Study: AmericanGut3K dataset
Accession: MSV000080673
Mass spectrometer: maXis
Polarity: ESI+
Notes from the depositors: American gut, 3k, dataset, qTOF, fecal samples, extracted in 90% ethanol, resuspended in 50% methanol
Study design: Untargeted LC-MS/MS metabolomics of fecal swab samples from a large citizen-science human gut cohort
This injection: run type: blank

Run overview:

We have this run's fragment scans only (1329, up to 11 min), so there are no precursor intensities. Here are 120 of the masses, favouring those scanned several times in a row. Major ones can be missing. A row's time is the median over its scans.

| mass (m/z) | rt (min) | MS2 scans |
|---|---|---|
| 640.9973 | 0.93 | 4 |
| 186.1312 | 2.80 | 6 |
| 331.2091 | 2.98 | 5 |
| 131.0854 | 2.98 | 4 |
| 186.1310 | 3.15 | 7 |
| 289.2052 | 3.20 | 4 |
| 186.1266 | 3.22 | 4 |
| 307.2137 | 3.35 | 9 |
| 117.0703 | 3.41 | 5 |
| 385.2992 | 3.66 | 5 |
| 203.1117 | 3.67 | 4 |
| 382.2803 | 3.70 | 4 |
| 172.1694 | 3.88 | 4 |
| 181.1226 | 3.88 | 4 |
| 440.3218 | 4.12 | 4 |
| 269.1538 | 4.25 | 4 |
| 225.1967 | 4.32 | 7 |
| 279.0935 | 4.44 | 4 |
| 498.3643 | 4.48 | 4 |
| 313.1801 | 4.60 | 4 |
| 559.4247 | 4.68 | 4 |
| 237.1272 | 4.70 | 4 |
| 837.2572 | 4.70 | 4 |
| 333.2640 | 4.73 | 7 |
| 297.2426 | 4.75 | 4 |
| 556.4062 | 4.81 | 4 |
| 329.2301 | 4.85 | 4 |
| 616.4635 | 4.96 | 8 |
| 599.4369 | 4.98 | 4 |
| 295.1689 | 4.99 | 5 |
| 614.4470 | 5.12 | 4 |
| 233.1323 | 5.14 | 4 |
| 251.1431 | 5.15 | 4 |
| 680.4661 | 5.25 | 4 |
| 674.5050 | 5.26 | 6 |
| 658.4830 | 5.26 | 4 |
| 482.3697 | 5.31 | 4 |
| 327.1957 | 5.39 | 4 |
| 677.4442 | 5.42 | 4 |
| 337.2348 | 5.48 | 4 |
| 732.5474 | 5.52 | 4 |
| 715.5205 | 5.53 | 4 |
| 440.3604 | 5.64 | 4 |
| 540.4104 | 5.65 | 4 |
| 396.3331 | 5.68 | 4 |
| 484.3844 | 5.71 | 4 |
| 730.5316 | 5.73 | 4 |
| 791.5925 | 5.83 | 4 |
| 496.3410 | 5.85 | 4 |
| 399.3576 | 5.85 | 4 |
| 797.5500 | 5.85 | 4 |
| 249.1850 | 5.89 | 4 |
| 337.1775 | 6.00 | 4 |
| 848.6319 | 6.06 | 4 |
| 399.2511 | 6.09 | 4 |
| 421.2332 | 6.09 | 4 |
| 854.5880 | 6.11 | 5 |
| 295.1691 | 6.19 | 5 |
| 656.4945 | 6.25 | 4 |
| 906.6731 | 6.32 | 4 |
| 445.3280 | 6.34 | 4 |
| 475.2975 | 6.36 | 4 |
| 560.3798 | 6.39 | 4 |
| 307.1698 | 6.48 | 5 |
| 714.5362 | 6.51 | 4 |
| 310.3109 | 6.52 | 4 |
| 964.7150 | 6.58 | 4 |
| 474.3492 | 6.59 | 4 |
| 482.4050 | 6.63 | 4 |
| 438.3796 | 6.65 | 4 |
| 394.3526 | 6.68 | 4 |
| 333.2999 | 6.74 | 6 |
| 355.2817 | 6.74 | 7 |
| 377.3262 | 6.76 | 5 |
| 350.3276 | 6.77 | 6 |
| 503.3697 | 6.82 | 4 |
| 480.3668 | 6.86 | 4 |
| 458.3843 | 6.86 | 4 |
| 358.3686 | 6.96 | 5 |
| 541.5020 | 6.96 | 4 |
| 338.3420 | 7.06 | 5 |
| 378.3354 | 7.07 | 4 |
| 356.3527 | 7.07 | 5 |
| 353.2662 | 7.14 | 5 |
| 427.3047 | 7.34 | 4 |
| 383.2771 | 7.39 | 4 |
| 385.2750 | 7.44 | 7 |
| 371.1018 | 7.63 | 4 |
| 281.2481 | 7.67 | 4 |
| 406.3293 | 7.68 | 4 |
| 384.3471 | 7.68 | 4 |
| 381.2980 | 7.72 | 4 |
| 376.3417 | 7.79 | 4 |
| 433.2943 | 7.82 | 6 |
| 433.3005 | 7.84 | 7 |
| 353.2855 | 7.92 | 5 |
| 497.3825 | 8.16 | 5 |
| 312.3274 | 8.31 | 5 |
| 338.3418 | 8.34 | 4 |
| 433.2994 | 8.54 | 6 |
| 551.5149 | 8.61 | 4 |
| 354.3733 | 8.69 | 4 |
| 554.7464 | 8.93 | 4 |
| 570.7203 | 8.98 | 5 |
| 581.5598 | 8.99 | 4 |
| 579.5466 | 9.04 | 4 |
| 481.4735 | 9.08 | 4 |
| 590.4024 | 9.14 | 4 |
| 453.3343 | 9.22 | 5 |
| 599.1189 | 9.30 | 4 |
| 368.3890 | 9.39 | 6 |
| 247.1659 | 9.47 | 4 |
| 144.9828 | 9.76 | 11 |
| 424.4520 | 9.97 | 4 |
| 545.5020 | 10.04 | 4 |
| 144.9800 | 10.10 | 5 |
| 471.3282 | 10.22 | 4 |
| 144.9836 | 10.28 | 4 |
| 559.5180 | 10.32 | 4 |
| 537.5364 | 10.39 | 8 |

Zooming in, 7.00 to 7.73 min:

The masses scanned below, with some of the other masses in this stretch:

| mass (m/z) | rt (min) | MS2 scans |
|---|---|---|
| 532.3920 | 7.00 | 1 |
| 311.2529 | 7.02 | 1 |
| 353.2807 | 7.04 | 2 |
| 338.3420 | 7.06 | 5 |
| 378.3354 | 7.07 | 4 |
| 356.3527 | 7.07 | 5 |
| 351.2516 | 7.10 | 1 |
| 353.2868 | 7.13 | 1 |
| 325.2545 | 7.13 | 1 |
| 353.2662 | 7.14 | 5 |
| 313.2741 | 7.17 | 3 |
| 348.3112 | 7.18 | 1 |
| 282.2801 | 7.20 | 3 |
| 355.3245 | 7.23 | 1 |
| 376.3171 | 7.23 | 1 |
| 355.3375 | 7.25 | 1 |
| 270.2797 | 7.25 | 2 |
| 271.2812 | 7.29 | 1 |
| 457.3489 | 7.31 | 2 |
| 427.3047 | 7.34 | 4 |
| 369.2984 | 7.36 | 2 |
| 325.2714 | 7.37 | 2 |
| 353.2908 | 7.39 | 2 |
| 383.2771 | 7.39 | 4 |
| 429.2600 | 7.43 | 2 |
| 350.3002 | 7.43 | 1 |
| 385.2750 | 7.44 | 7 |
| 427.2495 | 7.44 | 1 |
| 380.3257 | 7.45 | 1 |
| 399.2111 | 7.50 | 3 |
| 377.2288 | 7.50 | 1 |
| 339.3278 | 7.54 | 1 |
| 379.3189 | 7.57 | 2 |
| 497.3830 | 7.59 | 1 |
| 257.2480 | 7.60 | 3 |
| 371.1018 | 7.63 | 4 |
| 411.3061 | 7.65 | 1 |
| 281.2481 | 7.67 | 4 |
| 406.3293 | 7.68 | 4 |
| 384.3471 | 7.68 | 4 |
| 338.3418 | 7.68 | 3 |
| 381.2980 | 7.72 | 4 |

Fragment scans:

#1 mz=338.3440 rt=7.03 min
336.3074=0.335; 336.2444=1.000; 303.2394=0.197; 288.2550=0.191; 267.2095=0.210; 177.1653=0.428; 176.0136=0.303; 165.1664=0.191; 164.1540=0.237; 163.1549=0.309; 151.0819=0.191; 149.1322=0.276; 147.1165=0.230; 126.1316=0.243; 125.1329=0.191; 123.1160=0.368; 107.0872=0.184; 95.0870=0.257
Ion formula probably C22H44NO+. This scan alone may not settle the call.

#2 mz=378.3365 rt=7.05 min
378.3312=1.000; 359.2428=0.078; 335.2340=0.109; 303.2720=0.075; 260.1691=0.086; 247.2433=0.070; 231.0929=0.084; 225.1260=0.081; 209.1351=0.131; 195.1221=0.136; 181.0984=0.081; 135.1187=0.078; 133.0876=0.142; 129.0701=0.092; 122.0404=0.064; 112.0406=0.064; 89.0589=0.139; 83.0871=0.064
Ion formula probably C22H45NNaO2+. Another ion of the same compound would help confirm this.

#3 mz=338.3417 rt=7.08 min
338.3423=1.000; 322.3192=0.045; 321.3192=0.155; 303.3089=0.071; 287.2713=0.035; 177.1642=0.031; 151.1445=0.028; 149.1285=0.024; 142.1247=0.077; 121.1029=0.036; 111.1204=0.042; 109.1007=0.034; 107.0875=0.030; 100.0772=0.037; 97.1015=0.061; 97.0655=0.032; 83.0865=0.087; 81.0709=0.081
The ion is C22H44NO+.

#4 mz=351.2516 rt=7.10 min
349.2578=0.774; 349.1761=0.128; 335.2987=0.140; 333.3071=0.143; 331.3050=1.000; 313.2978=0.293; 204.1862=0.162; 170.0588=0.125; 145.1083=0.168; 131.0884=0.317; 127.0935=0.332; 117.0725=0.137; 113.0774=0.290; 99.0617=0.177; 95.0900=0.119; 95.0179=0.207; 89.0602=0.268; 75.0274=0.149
Low-mass fragments fit 89.0602 C4H9O2+. Possible markers: 89.0602 (polyethylene glycol unit).

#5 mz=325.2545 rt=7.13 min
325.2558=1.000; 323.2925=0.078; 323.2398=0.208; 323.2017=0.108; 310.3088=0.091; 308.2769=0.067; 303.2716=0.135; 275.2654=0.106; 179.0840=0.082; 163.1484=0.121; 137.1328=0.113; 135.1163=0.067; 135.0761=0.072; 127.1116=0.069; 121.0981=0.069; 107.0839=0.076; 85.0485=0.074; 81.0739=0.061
Low-mass fragments fit 163.1484 C12H19+, 137.1328 C10H17+, 135.1163 C10H15+.

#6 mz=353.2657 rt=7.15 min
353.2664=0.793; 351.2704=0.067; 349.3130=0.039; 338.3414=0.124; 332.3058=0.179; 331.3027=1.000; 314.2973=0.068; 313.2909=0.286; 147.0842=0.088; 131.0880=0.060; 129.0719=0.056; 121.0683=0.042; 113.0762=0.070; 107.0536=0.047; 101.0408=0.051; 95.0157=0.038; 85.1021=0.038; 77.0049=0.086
The ion is C19H38NaO4+. Another ion of the same compound would help confirm this. Much of the strong signal is not assigned to this ion.

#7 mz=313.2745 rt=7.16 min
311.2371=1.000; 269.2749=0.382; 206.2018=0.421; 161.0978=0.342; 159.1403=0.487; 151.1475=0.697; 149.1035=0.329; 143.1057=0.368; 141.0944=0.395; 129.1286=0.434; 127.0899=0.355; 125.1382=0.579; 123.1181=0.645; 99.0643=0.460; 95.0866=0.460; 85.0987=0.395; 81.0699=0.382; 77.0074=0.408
Low-mass fragments fit 151.1475 C11H19+, 81.0699 C6H9+.

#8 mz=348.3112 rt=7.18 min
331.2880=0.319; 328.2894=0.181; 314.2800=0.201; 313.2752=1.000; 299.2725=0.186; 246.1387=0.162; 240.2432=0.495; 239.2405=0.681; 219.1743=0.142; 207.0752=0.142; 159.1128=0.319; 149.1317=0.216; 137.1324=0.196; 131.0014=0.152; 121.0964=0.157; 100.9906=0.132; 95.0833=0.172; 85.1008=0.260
The ion is C19H42NO4+.

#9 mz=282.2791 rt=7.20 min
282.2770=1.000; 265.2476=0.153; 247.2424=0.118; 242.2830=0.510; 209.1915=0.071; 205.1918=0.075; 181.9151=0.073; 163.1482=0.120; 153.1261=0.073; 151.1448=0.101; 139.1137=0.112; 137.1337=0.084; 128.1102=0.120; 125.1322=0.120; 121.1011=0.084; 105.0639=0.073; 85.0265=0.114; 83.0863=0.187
The ion is C18H36NO+.

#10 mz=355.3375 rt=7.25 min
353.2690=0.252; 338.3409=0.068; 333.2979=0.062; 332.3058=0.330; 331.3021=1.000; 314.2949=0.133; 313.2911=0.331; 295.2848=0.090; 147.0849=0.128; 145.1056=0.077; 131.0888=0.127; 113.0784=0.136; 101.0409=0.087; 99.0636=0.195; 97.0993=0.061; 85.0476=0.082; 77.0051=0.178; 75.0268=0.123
Losses from the precursor: C3H6 to 313.2911.

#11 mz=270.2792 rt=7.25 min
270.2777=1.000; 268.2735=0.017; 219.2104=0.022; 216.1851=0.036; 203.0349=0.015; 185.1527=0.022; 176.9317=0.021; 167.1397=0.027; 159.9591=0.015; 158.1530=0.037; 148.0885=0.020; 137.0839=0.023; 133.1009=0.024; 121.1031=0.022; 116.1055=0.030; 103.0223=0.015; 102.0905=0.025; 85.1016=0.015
Ion formula probably C17H36NO+.

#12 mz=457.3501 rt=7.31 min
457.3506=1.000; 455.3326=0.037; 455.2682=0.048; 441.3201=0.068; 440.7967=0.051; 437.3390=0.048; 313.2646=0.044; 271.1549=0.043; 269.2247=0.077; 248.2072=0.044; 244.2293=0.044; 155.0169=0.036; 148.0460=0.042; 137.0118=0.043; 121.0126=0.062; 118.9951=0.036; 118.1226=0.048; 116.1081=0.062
Ion formula probably C26H49O6+. This scan alone may not settle the call.

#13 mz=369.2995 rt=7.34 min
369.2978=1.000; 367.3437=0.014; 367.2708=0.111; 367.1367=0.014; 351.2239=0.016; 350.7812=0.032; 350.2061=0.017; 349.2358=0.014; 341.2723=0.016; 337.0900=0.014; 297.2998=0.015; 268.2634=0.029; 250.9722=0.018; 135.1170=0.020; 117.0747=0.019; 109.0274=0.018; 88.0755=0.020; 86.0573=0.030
Ion formula probably C22H41O4+. This scan alone may not settle the call.

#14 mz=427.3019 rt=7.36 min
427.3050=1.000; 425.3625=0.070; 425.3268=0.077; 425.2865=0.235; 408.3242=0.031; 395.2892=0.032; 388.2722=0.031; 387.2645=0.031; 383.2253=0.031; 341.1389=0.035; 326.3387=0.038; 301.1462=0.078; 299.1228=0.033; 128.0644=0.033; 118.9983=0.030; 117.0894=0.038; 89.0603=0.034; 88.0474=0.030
Low-mass fragments fit 89.0603 C4H9O2+.

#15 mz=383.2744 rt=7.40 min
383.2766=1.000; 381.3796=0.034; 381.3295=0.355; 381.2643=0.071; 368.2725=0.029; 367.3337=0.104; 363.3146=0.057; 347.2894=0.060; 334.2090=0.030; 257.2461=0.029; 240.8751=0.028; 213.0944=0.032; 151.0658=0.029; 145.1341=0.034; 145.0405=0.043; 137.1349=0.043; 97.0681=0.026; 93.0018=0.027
Low-mass fragments fit 145.1341 C7H17N2O+.

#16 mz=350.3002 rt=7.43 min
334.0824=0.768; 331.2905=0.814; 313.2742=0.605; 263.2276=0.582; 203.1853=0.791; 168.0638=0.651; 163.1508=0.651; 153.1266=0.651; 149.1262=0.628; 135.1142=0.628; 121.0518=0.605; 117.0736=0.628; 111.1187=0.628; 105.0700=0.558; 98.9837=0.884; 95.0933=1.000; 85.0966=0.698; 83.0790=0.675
Ion formula probably C20H41NNaO2+. Another ion of the same compound would help confirm this.

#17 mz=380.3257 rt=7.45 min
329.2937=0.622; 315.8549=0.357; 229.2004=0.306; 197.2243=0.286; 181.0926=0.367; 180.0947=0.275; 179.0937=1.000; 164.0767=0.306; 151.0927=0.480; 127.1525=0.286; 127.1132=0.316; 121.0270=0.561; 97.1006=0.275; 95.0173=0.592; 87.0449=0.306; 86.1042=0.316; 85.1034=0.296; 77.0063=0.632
Low-mass fragments fit 97.1006 C7H13+, 87.0449 C4H7O2+.

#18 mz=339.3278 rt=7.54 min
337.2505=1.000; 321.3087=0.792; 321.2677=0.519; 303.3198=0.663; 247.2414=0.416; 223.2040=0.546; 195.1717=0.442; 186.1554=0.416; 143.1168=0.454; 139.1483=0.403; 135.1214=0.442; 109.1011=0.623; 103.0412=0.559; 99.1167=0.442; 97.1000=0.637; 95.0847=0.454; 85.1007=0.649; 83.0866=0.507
Ion formula probably C22H43O2+. This scan alone may not settle the call.

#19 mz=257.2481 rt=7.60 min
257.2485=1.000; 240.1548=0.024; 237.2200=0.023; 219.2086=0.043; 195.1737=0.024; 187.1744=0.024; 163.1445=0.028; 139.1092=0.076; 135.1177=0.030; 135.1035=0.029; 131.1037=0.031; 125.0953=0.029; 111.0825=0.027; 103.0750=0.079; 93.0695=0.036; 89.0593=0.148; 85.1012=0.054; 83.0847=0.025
The ion is C16H33O2+.

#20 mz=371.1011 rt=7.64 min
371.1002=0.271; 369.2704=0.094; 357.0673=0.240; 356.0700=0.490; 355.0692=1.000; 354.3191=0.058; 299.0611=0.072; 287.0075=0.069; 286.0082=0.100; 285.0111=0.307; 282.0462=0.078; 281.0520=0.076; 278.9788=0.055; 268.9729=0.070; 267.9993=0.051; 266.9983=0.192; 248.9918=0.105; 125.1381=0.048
Reads as siloxane background ion. (p = 0.95)

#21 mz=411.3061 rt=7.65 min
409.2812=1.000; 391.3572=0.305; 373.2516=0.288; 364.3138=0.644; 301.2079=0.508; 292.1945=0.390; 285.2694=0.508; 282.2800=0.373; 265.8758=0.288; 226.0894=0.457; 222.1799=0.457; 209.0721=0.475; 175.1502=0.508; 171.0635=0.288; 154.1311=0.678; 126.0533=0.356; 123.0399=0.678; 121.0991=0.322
Ion formula probably C22H44NaO5+. Another ion of the same compound would help confirm this.

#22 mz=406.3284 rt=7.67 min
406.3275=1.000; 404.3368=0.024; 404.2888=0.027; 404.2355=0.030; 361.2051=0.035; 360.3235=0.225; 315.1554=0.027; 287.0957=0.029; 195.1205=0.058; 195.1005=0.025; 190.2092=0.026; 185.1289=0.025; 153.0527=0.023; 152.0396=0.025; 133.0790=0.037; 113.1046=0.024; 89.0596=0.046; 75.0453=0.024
Ranked ion formulas (unconfirmed): C20H44N3O5+ 0.08. Losses from the precursor: CH2O2 to 360.3235. Low-mass fragments fit 89.0596 C4H9O2+. Possible markers: 89.0596 (polyethylene glycol unit).

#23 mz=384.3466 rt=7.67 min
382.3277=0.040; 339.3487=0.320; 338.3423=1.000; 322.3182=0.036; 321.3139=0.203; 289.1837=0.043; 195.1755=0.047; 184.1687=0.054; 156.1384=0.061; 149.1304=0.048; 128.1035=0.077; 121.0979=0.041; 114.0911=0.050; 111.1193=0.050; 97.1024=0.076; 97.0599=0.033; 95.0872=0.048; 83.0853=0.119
The ion is C23H46NO3+. (p = 1.00).
Annotated peaks:
  338.3423: C22H44NO+ loss of CH2O2
  321.3139: C22H41O+ loss of CH5NO2
  184.1687: C11H22NO+
  156.1384: C9H18NO+
  114.0911: C6H12NO+
  83.0853: C6H11+

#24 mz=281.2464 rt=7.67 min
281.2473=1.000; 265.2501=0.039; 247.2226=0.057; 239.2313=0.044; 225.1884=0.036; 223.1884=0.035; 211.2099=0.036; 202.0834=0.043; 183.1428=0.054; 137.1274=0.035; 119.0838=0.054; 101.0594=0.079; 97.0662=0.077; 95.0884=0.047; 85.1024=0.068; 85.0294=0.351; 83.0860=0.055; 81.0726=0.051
The ion is C18H33O2+. This scan alone may not settle the call.

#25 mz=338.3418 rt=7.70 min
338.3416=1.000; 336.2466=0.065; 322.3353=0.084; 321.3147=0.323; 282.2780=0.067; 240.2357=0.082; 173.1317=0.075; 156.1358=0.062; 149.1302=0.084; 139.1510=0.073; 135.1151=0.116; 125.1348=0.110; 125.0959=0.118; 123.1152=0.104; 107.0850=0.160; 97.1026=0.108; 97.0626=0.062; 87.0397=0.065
A weak lead: FA 22:1 amide, C22H43NO, [M+H]+.

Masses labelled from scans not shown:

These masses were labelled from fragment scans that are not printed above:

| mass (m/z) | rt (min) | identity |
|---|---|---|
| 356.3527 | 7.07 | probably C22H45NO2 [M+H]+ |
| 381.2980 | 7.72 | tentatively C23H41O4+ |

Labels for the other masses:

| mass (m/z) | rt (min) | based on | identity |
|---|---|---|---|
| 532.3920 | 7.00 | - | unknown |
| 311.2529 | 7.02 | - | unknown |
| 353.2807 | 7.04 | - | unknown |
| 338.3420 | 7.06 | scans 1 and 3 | tentatively C22H44NO+ |
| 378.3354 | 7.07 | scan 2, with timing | probably [M+Na]+ of the molecule that gives 356.3527 (C22H45NO2) |
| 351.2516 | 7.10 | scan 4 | unknown |
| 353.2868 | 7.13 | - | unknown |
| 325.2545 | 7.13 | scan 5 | unknown |
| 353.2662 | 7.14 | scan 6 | probably C19H38NaO4+ (the spectrum may be mixed) |
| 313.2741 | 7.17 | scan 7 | unknown |
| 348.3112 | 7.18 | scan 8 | probably C19H42NO4+ |
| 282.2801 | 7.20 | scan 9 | probably C18H36NO+ |
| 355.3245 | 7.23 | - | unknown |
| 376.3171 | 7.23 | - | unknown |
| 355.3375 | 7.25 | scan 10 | unknown |
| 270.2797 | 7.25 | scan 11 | tentatively C17H36NO+ |
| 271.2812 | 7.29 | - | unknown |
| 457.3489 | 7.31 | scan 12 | tentatively C26H49O6+ |
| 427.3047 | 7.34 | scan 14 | unknown |
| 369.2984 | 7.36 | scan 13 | tentatively C22H41O4+ |
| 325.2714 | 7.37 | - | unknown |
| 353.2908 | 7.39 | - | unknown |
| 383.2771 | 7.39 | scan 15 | unknown |
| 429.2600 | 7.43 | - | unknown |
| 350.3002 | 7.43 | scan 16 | tentatively C20H41NNaO2+ |
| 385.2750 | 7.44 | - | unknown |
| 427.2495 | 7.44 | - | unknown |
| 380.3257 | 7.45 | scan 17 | unknown |
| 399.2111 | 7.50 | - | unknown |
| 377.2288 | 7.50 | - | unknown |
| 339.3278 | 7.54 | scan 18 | tentatively C22H43O2+ |
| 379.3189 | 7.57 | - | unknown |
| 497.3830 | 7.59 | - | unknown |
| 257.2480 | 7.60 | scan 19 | probably C16H33O2+ |
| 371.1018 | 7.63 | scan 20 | probably a siloxane background ion |
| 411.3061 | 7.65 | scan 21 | tentatively C22H44NaO5+ |
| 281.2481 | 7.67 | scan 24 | probably C18H33O2+ |
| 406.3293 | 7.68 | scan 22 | unknown |
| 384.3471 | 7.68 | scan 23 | C23H46NO3+ |
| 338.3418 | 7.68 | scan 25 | tentatively FA 22:1 amide, C22H43NO [M+H]+, usually a lab contaminant |

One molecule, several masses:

- At 7.07 min, 2 masses probably come from one molecule, C22H45NO2: 356.3527 [M+H]+ and 378.3354 [M+Na]+.